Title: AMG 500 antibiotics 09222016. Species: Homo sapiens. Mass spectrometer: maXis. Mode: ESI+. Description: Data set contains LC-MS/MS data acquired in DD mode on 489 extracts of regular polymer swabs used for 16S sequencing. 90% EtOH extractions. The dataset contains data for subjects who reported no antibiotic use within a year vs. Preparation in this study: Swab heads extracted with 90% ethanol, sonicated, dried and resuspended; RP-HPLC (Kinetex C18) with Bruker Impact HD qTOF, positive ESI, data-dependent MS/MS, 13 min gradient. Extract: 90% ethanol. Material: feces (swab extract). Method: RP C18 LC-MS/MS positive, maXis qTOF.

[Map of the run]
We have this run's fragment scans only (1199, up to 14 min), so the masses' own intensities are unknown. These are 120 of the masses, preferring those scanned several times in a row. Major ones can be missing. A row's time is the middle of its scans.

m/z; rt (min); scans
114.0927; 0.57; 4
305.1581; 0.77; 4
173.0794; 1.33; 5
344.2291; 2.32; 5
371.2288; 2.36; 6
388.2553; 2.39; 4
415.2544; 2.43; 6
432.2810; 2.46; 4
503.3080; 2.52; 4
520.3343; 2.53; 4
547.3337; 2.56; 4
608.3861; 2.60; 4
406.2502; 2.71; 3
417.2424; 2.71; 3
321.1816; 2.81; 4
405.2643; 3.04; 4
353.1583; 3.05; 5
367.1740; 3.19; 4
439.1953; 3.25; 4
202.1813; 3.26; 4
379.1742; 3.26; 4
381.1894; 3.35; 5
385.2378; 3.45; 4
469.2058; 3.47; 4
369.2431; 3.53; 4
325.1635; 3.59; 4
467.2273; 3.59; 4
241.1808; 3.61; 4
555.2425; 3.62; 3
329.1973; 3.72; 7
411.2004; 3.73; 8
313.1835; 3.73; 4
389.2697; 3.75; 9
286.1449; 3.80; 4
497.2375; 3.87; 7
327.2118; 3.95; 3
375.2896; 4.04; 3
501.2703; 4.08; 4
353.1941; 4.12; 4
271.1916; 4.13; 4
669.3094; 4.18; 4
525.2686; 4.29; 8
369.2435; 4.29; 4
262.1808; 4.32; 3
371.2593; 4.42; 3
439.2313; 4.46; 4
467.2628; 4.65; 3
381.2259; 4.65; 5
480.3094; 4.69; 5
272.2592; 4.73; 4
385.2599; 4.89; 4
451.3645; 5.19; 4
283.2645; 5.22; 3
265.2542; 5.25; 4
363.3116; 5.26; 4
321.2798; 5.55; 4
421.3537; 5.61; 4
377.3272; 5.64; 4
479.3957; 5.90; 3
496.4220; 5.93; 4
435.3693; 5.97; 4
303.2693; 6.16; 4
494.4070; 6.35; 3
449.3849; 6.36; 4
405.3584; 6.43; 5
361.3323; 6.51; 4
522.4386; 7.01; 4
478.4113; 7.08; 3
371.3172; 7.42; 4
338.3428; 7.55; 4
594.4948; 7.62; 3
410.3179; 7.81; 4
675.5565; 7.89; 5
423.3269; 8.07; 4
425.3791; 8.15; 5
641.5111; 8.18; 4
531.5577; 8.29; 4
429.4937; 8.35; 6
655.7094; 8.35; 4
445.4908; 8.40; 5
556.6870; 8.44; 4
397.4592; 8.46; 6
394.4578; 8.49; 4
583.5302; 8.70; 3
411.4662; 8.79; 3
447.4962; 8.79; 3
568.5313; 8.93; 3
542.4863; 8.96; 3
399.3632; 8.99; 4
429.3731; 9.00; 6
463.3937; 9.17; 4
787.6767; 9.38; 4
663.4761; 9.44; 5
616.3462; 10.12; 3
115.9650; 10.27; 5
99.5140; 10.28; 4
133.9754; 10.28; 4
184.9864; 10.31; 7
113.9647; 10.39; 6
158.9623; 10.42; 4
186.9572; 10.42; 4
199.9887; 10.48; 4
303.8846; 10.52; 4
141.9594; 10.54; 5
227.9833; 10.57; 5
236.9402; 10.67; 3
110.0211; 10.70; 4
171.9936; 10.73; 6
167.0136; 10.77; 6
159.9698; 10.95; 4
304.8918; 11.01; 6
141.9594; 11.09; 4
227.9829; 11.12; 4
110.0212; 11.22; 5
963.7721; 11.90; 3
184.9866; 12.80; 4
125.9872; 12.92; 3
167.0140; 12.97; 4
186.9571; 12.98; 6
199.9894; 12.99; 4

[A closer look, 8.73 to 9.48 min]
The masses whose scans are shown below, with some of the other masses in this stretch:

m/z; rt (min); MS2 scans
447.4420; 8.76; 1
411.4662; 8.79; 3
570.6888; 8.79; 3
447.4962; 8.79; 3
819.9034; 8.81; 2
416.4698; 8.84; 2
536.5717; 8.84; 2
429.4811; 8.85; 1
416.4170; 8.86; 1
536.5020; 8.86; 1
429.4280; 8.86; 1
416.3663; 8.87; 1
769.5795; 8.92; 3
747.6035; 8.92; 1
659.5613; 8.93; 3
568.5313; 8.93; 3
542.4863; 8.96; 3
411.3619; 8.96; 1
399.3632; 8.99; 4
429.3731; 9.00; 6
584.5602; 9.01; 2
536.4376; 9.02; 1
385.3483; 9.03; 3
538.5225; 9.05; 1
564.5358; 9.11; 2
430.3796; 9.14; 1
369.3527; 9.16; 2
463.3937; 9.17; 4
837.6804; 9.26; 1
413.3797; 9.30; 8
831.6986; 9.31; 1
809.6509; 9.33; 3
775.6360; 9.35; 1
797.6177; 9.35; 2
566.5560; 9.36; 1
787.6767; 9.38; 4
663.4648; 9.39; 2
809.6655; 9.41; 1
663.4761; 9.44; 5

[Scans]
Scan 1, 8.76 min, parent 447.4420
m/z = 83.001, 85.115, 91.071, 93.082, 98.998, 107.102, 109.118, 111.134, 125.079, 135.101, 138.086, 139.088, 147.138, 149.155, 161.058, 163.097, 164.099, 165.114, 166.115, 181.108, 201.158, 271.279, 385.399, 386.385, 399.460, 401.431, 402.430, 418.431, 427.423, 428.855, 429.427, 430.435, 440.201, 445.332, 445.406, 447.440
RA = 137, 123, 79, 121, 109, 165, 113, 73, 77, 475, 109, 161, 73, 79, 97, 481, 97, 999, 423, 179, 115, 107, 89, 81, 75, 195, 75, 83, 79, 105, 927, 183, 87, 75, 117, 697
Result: By mass alone: 147.138 C8H19O2+, 135.101 C6H15O3+.

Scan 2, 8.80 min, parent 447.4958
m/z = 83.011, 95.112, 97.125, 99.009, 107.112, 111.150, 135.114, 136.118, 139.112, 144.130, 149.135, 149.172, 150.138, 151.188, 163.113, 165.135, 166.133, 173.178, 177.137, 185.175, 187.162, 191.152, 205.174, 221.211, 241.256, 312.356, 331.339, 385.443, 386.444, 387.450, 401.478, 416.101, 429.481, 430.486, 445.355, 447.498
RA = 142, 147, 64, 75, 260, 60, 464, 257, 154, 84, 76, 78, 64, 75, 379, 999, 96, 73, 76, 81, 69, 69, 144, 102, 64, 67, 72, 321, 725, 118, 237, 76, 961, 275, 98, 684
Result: By mass alone: 163.113 C11H15O+, 139.112 C9H15O+.

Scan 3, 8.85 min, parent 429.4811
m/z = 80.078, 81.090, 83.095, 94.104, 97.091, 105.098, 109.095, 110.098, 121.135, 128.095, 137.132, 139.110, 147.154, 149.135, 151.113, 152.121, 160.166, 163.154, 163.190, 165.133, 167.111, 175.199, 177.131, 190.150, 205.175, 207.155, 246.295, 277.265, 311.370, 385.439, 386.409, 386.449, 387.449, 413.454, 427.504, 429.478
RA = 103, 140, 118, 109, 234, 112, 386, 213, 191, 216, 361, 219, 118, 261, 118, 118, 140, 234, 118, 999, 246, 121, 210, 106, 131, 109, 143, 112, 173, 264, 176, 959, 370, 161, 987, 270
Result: By mass alone: 163.154 C6H19N4O+, 137.132 C10H17+.

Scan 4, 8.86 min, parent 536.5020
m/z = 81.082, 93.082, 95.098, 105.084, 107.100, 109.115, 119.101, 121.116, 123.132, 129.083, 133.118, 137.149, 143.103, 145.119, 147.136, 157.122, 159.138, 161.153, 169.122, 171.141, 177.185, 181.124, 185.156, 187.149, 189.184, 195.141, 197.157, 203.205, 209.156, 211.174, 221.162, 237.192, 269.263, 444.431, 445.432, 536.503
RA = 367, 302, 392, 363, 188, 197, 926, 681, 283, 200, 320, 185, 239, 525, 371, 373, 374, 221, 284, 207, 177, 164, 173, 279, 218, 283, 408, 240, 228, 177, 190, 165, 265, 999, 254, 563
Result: Ion formula probably C34H66NO3+. This scan alone may not settle the call. Some main peaks are unassigned, so the spectrum may be mixed.

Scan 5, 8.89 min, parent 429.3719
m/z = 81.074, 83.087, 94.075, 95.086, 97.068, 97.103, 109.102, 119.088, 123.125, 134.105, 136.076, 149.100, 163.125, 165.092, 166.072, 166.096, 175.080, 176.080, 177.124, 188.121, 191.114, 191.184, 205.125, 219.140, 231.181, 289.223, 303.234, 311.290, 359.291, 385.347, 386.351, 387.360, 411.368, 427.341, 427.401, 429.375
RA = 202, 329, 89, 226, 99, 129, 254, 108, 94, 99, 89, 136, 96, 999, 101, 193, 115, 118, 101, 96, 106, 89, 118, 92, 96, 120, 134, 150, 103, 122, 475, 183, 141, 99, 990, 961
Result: Ion formula probably C29H49O2+.

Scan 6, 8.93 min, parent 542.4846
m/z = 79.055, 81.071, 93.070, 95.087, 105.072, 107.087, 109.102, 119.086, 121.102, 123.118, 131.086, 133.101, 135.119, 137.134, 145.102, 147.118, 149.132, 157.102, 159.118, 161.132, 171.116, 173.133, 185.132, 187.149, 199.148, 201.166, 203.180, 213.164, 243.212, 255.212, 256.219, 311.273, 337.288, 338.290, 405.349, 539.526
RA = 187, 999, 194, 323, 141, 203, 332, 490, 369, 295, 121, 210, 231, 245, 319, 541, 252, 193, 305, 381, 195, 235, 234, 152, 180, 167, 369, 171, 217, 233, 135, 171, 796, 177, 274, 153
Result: By mass alone: 173.133 C13H17+, 171.116 C13H15+, 161.132 C12H17+, 159.118 C12H15+, 149.132 C11H17+, 147.118 C11H15+, 133.101 C10H13+, 131.086 C10H11+, 119.086 C9H11+, 93.070 C7H9+, 79.055 C6H7+.

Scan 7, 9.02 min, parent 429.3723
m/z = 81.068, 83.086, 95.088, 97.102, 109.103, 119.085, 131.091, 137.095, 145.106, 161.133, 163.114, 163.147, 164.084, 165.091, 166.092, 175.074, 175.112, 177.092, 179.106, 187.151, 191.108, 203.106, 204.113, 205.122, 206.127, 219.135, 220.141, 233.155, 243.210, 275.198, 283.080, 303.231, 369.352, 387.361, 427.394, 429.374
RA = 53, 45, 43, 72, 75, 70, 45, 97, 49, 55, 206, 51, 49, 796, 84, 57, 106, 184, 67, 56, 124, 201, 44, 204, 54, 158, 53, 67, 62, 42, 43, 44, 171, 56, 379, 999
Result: Ion formula probably C29H49O2+. Estimated probability 0.69. Class: Prenol lipids.
Peak assignments:
83.086: C6H11+
119.085: C9H11+
161.133: C12H17+
163.147: C12H19+
165.091: C10H13O2+
175.074: C11H11O2+
175.112: C12H15O+
177.092: C11H13O2+
179.106: C11H15O2+
203.106: C13H15O2+
205.122: C13H17O2+
243.210: C18H27+
303.231: C20H31O2+
369.352: C27H45+
387.361: C27H47O+
429.374: precursor

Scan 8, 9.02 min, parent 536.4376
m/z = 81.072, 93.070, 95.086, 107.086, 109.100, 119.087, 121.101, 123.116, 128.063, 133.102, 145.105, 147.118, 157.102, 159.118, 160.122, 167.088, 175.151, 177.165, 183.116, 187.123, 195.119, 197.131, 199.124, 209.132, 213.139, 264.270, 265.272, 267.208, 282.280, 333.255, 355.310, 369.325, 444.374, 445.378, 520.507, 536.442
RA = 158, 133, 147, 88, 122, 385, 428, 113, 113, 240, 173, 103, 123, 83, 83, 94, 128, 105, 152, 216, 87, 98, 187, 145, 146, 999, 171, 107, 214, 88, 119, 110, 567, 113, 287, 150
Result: By mass alone: 157.102 C12H13+, 121.101 C9H13+, 107.086 C8H11+, 95.086 C7H11+, 93.070 C7H9+.

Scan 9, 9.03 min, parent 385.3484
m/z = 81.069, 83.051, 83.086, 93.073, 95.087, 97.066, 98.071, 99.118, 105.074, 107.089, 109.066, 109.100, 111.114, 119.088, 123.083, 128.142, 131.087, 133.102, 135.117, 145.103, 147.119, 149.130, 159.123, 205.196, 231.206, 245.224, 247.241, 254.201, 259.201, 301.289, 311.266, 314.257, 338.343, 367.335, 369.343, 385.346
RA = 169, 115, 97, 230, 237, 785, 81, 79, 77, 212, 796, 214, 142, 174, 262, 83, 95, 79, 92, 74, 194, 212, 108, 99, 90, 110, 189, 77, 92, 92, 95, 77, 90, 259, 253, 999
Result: The ion is C27H45O+. This scan alone may not settle the call.

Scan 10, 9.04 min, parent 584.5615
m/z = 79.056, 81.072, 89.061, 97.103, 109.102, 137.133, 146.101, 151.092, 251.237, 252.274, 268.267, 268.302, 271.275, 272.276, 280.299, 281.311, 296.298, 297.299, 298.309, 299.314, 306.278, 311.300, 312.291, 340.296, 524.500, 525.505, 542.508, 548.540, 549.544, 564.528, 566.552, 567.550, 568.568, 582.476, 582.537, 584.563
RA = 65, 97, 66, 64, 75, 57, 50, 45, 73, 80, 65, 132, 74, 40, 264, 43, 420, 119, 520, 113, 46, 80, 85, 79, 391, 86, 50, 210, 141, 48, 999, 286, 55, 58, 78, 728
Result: Likely the lipid Cer 36:0;O3 (C36H73NO4, [M+H]+). Estimated probability 0.87.
Peak assignments:
109.102: C8H13+
137.133: C10H17+
251.237: C17H31O+
280.299: C19H38N+
298.309: C19H40NO+
306.278: C20H36NO+
312.291: C19H38NO2+
524.500: C33H66NO3+
548.540: C36H70NO2+
566.552: C36H72NO3+
584.563: precursor

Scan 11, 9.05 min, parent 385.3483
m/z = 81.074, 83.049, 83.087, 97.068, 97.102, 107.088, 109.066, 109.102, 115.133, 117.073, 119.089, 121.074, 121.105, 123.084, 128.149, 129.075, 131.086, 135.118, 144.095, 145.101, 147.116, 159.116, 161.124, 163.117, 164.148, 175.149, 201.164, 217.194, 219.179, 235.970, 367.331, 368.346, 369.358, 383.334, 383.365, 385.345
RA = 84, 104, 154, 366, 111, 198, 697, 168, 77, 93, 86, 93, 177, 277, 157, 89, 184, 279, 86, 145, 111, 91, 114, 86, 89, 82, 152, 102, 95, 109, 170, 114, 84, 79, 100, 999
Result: The ion is C27H45O+.

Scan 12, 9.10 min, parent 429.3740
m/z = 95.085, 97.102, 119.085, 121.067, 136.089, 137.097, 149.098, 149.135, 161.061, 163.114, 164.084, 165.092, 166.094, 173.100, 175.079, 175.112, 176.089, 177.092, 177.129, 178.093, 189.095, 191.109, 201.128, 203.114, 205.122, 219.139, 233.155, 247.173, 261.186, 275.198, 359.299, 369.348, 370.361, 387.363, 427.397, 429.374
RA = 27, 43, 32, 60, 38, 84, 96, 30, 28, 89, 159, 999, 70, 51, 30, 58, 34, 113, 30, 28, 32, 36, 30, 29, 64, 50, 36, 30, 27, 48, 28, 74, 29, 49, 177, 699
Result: The ion is C29H49O2+. This scan alone may not settle the call. Estimated probability 0.96.
Peak assignments:
97.102: C7H13+
137.097: C9H13O+
165.092: C10H13O2+
175.112: C12H15O+
177.092: C11H13O2+
205.122: C13H17O2+
219.139: C14H19O2+
387.363: C27H47O+
429.374: precursor

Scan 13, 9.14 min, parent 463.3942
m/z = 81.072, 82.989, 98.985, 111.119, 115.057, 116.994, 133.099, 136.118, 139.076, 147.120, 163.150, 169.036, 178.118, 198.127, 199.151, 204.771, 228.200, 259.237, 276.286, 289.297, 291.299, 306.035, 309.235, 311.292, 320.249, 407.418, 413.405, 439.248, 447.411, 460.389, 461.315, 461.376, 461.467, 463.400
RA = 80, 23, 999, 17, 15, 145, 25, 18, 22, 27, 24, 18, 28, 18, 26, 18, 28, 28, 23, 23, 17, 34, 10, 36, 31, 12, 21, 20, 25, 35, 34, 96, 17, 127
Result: Ion formula probably C26H56O4P+. Estimated probability 0.51.
Peak assignments:
98.985: H4O4P+

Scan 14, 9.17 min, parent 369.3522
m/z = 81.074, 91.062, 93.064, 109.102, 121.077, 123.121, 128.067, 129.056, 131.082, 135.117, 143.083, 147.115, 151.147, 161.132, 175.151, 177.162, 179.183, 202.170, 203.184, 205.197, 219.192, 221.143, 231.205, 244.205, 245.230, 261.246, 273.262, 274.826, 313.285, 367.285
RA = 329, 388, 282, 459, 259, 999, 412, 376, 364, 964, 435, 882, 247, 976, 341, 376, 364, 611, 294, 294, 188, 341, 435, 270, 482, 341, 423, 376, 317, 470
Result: By mass alone: 161.132 C12H17+, 135.117 C10H15+, 109.102 C8H13+.

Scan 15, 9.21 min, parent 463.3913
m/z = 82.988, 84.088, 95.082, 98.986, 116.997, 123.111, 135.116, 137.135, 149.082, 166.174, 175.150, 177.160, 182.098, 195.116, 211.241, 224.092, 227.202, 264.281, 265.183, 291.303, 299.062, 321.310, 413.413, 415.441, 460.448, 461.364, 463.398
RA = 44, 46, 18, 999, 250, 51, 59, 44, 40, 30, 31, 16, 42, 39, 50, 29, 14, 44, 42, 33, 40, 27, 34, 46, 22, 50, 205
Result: Ion formula probably C26H56O4P+. This scan alone may not settle the call. Some main peaks are unassigned, so the spectrum may be mixed.

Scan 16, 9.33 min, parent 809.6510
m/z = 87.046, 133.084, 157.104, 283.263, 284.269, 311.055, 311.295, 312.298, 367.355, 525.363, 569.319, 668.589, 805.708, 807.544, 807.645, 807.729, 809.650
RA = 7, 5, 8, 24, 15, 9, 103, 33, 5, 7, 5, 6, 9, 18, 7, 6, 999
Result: Tentatively CCCCCCCCCCCCCCCCCC(=O)OCCOCCOCCOCCOCCOCCOC(=O)CCCCCCCCCCCCCCC or a related isomer (C46H90O9, [M+Na]+). This ion alone may not settle the call. Estimated probability 0.54.
Peak assignments:
283.263: C18H35O2+
311.295: C20H39O2+
367.355: C24H47O2+
809.650: precursor

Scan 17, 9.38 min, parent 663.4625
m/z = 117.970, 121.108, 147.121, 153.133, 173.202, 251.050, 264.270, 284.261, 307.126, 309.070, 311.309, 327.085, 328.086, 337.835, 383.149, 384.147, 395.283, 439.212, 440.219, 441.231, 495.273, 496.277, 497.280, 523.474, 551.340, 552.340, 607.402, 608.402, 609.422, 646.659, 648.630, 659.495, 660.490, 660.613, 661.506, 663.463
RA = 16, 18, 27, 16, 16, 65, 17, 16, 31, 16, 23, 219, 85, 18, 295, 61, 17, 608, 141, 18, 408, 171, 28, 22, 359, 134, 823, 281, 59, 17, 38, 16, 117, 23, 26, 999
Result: Losses from the precursor: C4H8 to 607.402. Formula candidates: C42H63O6+ 0.27.

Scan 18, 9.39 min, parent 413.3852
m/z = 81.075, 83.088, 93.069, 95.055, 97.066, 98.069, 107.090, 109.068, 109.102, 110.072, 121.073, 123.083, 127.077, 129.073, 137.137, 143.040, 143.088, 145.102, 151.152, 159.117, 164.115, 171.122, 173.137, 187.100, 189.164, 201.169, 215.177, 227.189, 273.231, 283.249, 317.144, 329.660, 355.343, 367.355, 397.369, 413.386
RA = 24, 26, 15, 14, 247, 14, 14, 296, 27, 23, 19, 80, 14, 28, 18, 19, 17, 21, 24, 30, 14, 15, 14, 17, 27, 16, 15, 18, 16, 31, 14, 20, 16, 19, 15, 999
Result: By mass alone: 159.117 C12H15+, 145.102 C11H13+, 109.102 C8H13+, 93.069 C7H9+.

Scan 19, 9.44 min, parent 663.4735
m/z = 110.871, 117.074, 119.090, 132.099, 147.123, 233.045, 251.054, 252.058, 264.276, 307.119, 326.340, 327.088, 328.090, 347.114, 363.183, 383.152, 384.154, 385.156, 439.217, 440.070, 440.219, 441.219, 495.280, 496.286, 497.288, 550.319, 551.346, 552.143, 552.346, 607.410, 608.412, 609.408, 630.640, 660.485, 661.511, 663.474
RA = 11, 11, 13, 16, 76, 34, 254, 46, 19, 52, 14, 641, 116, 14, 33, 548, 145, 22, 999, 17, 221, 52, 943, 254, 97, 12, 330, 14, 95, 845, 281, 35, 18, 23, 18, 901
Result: Losses from the precursor: C4H8 to 607.410. By mass alone: 147.123 C5H15N4O+.

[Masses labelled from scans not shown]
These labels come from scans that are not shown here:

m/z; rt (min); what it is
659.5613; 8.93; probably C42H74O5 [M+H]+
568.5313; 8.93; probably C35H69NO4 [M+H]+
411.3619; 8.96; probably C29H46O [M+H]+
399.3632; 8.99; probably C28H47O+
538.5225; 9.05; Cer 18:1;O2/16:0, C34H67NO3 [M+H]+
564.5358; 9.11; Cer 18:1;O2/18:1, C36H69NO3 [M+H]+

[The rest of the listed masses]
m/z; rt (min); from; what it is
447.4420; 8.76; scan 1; unassigned
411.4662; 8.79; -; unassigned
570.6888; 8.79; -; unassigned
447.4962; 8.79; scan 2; unassigned
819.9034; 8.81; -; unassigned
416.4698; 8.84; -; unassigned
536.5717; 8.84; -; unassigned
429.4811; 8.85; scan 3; unassigned
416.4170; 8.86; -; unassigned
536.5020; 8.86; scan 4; tentatively C34H66NO3+ (the spectrum may be mixed)
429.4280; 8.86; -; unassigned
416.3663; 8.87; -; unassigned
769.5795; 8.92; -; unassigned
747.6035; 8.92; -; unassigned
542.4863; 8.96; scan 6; unassigned
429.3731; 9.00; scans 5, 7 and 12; tentatively C29H49O2+
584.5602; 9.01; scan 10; likely Cer 36:0;O3, C36H73NO4 [M+H]+
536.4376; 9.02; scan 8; unassigned
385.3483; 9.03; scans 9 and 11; probably C27H45O+
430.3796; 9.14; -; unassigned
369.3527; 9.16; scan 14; unassigned
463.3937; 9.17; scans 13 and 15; tentatively C26H56O4P+
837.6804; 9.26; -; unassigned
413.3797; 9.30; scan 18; unassigned
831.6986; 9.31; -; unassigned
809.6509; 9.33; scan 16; tentatively CCCCCCCCCCCCCCCCCC(=O)OCCOCCOCCOCCOCCOCCOC(=O)CCCCCCCCCCCCCCC or an isomer, C46H90O9 [M+Na]+, usually a lab contaminant
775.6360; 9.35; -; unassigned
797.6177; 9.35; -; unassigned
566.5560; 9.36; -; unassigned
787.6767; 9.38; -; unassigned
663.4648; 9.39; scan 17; unassigned
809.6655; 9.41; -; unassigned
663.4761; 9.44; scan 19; unassigned